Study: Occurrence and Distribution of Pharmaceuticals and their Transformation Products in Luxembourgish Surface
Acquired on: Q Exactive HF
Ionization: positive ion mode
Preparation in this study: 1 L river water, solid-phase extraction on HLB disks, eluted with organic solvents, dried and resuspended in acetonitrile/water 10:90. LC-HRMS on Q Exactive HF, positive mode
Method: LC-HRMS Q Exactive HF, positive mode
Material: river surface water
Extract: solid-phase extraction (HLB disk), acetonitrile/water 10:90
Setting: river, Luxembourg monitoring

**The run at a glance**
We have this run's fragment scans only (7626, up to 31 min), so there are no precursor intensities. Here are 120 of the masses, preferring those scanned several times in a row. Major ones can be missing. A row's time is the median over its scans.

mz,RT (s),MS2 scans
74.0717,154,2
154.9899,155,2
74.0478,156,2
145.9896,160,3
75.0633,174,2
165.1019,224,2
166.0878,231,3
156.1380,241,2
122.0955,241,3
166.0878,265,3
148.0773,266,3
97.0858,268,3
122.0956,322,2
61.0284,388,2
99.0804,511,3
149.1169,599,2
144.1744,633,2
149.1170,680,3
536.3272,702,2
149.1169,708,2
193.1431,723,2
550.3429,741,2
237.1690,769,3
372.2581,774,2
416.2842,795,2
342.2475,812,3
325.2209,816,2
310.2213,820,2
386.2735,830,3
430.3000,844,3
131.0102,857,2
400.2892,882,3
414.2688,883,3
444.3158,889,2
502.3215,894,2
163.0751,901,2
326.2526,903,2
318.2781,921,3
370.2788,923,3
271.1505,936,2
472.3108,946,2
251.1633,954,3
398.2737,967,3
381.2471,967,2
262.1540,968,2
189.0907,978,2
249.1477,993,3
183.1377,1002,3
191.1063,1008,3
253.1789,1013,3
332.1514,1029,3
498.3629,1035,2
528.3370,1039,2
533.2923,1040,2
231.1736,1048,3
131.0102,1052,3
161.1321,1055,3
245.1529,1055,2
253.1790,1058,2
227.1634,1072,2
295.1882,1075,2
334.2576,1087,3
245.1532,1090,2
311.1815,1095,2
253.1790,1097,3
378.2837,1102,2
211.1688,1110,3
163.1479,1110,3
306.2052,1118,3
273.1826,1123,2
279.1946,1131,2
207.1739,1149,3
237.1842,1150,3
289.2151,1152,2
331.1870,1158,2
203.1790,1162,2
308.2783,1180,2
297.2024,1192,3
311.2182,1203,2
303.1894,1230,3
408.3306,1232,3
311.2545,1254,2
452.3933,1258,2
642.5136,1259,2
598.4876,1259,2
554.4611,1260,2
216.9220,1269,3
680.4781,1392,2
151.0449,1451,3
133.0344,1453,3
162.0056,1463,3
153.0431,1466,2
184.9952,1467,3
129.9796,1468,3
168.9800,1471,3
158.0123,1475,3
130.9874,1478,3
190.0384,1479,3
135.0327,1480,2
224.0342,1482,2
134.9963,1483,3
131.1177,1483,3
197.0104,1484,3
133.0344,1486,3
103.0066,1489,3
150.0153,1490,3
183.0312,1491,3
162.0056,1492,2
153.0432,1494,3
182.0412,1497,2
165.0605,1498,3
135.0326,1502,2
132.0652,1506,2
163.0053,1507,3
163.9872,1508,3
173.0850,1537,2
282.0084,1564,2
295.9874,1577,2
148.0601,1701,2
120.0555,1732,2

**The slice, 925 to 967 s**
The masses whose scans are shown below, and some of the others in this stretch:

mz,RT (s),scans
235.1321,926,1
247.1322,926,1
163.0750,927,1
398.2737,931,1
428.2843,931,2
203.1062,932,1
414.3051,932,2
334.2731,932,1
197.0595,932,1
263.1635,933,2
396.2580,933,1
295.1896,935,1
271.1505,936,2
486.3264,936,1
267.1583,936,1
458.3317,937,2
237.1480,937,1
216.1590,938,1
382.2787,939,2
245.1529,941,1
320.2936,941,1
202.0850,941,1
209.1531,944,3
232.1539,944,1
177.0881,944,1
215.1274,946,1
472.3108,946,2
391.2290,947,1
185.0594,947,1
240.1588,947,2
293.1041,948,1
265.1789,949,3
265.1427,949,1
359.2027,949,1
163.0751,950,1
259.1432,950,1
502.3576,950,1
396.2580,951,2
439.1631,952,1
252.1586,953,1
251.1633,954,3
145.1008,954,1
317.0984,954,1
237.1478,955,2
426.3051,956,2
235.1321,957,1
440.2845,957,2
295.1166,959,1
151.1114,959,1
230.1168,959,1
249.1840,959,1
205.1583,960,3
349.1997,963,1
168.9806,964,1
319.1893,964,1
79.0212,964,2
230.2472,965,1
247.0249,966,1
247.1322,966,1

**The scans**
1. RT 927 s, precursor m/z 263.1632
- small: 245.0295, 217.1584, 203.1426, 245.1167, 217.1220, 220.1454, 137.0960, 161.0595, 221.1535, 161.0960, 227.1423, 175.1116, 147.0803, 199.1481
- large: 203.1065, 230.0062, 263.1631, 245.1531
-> Neutral losses: H2O to 245.1531, CH2O2 to 217.1584, C2H6O to 217.1220, C2H4O2 to 203.1426. Likely formula C16H22O3 ([M+H]+, ion C16H23O3+).

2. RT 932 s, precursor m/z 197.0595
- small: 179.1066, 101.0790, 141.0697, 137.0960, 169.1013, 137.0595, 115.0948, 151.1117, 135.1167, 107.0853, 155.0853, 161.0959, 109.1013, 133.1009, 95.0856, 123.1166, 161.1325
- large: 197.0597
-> Low-mass fragments fit 141.0697 C11H9+.

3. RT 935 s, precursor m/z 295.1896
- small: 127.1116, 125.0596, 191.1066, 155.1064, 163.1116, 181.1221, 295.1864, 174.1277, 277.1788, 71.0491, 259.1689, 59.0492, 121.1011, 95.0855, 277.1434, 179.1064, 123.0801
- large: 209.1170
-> Neutral losses: H2O to 277.1788. Assigned product ions: 209.1170 C12H17O3+, 191.1066 C12H15O2+, 127.1116 C8H15O+, 125.0596 C7H9O2+. Likely formula C17H26O4 ([M+H]+, ion C17H27O4+).

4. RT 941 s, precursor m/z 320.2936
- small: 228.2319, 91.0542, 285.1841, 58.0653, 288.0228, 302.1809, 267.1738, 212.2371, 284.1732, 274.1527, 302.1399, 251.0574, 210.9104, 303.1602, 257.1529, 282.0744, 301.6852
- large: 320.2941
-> Low-mass fragments fit 91.0542 C7H7+, 58.0653 C3H8N+. Often a marker: 91.0542 (benzyl or tropylium); isomers are possible.

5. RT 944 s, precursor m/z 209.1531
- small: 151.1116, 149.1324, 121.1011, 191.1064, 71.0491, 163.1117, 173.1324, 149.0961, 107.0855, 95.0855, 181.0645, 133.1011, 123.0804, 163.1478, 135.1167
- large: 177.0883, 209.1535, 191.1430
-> Neutral losses: H2O to 191.1430, 2 H2O to 173.1324, C2H6O to 163.1117, C2H4O2 to 149.1324. Fragments: 191.1430 C13H19O+, 163.1117 C11H15O+, 151.1116 C10H15O+, 149.1324 C11H17+, 121.1011 C9H13+, 71.0491 C4H7O+. Likely formula C13H20O2 ([M+H]+, ion C13H21O2+).
Possible structures for C13H20O2 [M+H]+ (probability):
CC(=O)C=CC12OC1(C)CCCC2(C)C 0.06
hydroxy-beta-ionone, CC(=O)C=CC1=C(C)CC(O)CC1(C)C 0.04
something else 0.90

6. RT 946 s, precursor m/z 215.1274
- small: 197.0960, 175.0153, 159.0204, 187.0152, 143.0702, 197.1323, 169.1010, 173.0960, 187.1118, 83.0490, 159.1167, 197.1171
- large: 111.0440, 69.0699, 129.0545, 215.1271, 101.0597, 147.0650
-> Neutral losses: C5H8 to 147.0650, C6H10O4 to 69.0699. Peaks explained: 129.0545 C6H9O3+, 111.0440 C6H7O2+, 101.0597 C5H9O2+, 69.0699 C5H9+. Likely formula C11H18O4 ([M+H]+, ion C11H19O4+).
Possible structures for C11H18O4 [M+H]+ (probability):
1,7-dioxacyclotridecane-8,13-dione, O=C1CCCCC(=O)OCCCCCO1 0.07
3,3-dimethyl-1,5-dioxacycloundecane-6,11-dione, CC1(C)COC(=O)CCCCC(=O)OC1 0.04
something else 0.89

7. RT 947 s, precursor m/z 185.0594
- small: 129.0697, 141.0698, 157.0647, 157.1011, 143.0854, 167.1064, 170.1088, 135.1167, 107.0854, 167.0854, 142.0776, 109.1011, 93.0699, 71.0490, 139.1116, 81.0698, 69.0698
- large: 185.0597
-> Neutral losses: CO to 157.0647, CO2 to 141.0698. Assigned ions: 157.0647 C11H9O+, 141.0698 C11H9+, 129.0697 C10H9+. The ion is C12H9O2+.

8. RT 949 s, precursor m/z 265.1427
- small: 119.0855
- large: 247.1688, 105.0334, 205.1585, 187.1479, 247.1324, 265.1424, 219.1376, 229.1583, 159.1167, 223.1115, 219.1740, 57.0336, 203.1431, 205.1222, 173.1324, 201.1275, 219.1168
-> Neutral losses: H2O to 247.1324, CH2O2 to 219.1376, C2H4O2 to 205.1222, CH2O2 + H2O to 201.1275. Low-mass fragments fit 173.1324 C13H17+, 159.1167 C12H15+, 119.0855 C9H11+, 57.0336 C3H5O+.

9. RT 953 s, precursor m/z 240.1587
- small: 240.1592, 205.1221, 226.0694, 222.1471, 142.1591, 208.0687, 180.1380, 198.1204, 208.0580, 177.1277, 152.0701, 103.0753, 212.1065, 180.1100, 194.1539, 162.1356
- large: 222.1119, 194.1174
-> Neutral losses: H2O + NH3 to 205.1221, C2H6O to 194.1174. Assigned ions: 205.1221 C13H17O2+, 194.1174 C11H16NO2+. Likely formula C13H21NO3 ([M+H]+, ion C13H22NO3+).

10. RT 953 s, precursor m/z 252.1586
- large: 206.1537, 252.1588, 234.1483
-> Assigned product ions: 234.1483 C14H20NO2+, 206.1537 C13H20NO+. Likely formula C14H21NO3 ([M+H]+, ion C14H22NO3+).

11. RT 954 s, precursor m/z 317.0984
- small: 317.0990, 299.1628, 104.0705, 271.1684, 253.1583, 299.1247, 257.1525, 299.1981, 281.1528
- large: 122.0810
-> Low-mass fragments fit 122.0810 C4H12NO3+, 104.0705 C4H10NO2+.

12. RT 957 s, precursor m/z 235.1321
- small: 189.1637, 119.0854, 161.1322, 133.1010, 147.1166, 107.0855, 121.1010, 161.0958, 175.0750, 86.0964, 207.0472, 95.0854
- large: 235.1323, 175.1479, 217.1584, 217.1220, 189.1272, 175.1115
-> Neutral losses: H2O to 217.1220, CH2O2 to 189.1272, C2H4O2 to 175.1115, C2H2O3 to 161.1322. Low-mass fragments fit 161.1322 C12H17+, 147.1166 C11H15+, 133.1010 C10H13+, 119.0854 C9H11+, 107.0855 C8H11+.

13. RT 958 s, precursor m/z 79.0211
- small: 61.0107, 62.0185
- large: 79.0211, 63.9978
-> Neutral losses: H2O to 61.0107. Best structure, with high confidence: Dimethyl sulfoxide, C[S+](C)[O-] (C2H6OS, [M+H]+).
Possible structures for C2H6OS [M+H]+ (probability):
Dimethyl sulfoxide, C[S+](C)[O-] 0.90
something else 0.10

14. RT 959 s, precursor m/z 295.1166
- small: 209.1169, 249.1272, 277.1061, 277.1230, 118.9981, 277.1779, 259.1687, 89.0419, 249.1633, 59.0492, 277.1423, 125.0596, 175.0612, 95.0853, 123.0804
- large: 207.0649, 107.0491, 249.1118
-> Likely formula C15H18O6 ([M+H]+, ion C15H19O6+). Class: Isocoumarans.
Possible structures for C15H18O6 [M+H]+ (probability):
COc1c(C)c2c(c(O)c1CCC(C)C(=O)O)C(=O)OC2 0.34
COc1c(CCC(C)C(=O)O)c(O)c(C)c2c1C(=O)OC2 0.11
something else 0.55

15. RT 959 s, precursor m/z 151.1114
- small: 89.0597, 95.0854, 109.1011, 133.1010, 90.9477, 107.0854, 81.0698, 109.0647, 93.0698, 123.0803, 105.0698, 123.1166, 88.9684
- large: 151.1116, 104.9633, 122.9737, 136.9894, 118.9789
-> Neutral losses: H2O to 133.1010, C2H4 to 123.0803, C2H2O to 109.1011, C3H6 to 109.0647. Assigned product ions: 133.1010 C10H13+, 109.1011 C8H13+, 109.0647 C7H9O+, 107.0854 C8H11+, 95.0854 C7H11+, 81.0698 C6H9+. Ion formula probably C10H15O+.

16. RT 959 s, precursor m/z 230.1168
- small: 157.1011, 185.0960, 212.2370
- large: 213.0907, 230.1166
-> Assigned product ions: 213.0907 C14H13O2+, 185.0960 C13H13O+, 157.1011 C12H13+. The ion is C14H16NO2+.

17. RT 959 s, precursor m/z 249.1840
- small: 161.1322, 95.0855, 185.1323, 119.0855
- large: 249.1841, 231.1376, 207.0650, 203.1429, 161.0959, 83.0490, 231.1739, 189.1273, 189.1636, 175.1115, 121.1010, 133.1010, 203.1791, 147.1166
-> Neutral losses: H2O to 231.1739, CH2O2 to 203.1791, C2H6O to 203.1429, C2H4O2 to 189.1636. Fragment formulas: 231.1739 C16H23O+, 203.1429 C14H19O+, 189.1636 C14H21+, 189.1273 C13H17O+, 161.0959 C11H13O+, 83.0490 C5H7O+. The ion is C16H25O2+.

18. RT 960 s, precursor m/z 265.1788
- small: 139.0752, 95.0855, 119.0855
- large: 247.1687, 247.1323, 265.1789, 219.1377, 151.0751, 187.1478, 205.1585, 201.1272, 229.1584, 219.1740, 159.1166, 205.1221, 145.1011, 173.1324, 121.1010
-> Neutral losses: H2O to 247.1687, 2 H2O to 229.1584, C2H6O to 219.1377, C2H4O2 to 205.1585. Fragments: 247.1687 C16H23O2+, 219.1377 C14H19O2+, 187.1478 C14H19+, 151.0751 C9H11O2+. Ion formula probably C16H25O3+.

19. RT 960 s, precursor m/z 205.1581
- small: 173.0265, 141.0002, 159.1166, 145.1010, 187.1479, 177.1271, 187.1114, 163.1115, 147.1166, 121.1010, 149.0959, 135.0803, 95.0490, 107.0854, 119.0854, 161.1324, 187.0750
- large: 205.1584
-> Neutral losses: H2O to 187.1479, C2H4 to 177.1271, C3H6 to 163.1115, C2H6O to 159.1166. Fragment formulas: 187.1479 C14H19+, 177.1271 C12H17O+, 163.1115 C11H15O+, 159.1166 C12H15+, 147.1166 C11H15+, 145.1010 C11H13+. The ion is C14H21O+.

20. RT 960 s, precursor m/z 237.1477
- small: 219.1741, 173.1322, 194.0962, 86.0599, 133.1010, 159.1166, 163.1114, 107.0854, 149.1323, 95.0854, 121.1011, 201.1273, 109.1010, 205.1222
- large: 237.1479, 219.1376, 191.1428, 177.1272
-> Neutral losses: H2O to 219.1376, CH2O2 to 191.1428, C2H4O2 to 177.1272, CH2O2 + H2O to 173.1322. Fragments: 219.1376 C14H19O2+, 191.1428 C13H19O+, 177.1272 C12H17O+, 173.1322 C13H17+. Likely formula C14H20O3 ([M+H]+, ion C14H21O3+).

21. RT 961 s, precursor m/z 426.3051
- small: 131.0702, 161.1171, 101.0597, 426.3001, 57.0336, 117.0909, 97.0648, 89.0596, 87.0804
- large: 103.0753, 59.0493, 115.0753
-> Likely formula C20H40O8 ([M+NH4]+, ion C20H44NO8+).

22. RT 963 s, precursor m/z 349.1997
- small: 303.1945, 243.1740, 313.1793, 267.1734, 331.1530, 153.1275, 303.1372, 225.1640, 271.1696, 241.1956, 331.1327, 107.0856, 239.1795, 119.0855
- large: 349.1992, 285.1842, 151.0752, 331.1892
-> The ion is C20H29O5+.

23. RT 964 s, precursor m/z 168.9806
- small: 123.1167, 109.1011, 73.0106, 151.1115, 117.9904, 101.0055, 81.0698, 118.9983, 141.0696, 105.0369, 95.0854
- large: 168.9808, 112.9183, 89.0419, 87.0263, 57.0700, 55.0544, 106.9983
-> Neutral losses: C4H8 to 112.9183. Fragments: 112.9183 HOS3+, 89.0419 C4H9S+, 87.0263 C4H7S+. Ion formula probably C4H9OS3+.

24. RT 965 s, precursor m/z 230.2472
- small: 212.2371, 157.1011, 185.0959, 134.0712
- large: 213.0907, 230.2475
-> Neutral losses: H2O to 212.2371. Ion formula probably C14H32NO+. Some main peaks are unassigned, so the spectrum may be mixed.

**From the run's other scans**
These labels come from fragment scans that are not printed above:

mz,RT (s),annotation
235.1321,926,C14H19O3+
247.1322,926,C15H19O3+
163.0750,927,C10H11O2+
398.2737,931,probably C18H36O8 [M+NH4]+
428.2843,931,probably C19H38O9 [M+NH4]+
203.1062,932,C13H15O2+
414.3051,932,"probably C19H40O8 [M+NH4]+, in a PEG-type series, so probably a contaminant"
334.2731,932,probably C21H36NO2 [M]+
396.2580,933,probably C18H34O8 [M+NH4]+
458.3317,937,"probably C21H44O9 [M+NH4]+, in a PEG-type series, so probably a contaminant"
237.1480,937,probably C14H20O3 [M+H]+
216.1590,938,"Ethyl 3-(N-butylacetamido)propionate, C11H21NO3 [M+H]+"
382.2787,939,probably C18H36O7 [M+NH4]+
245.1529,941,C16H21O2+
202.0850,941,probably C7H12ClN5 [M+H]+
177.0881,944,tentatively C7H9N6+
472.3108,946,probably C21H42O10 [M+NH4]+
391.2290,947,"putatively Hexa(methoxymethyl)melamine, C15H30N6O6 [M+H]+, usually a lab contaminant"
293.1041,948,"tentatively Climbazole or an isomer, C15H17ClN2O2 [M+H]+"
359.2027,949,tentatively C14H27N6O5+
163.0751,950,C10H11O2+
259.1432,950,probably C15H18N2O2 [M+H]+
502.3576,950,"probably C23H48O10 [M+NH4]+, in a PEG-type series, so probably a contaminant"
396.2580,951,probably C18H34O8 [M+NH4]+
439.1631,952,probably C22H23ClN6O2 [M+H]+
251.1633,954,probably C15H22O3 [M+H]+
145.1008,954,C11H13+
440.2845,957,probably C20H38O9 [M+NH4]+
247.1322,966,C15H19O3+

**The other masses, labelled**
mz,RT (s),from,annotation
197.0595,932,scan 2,not assigned
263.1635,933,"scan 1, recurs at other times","probably C16H22O3 [M+H]+ (perhaps background, or a peak's tail)"
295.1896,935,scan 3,probably C17H26O4 [M+H]+
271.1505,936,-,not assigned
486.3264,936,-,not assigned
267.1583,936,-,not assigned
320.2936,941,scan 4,not assigned
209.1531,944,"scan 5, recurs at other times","probably C13H20O2 [M+H]+ (perhaps background, or a peak's tail)"
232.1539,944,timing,probably [M+NH4]+ of the molecule that gives 215.1274 (C11H18O4)
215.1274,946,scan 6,probably C11H18O4 [M+H]+
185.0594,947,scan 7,probably C12H9O2+
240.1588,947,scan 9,probably C13H21NO3 [M+H]+
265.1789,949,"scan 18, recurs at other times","tentatively C16H25O3+ (perhaps background, or a peak's tail)"
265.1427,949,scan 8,not assigned
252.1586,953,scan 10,probably C14H21NO3 [M+H]+
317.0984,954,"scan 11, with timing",probably [M+Na]+ of the molecule that gives 295.1166 (C15H18O6)
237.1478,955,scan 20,probably C14H20O3 [M+H]+
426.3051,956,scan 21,probably C20H40O8 [M+NH4]+
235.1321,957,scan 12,not assigned
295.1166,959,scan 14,probably C15H18O6 [M+H]+
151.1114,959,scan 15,tentatively C10H15O+
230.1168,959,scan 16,C14H16NO2+
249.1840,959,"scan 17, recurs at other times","C16H25O2+ (perhaps background, or a peak's tail)"
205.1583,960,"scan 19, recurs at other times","C14H21O+ (perhaps background, or a peak's tail)"
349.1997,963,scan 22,C20H29O5+
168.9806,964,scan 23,tentatively C4H9OS3+
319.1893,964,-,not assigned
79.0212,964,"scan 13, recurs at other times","Dimethyl sulfoxide, C2H6OS [M+H]+, usually a lab contaminant (perhaps background, or a peak's tail)"
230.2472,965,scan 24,tentatively C14H32NO+ (the spectrum may be mixed)
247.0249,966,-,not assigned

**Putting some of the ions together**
- At 946 s, 2 masses probably come from one molecule, C11H18O4: 215.1274 [M+H]+ and 232.1539 [M+NH4]+.
- At 959 s, 2 masses probably come from one molecule, C15H18O6: 295.1166 [M+H]+ and 317.0984 [M+Na]+.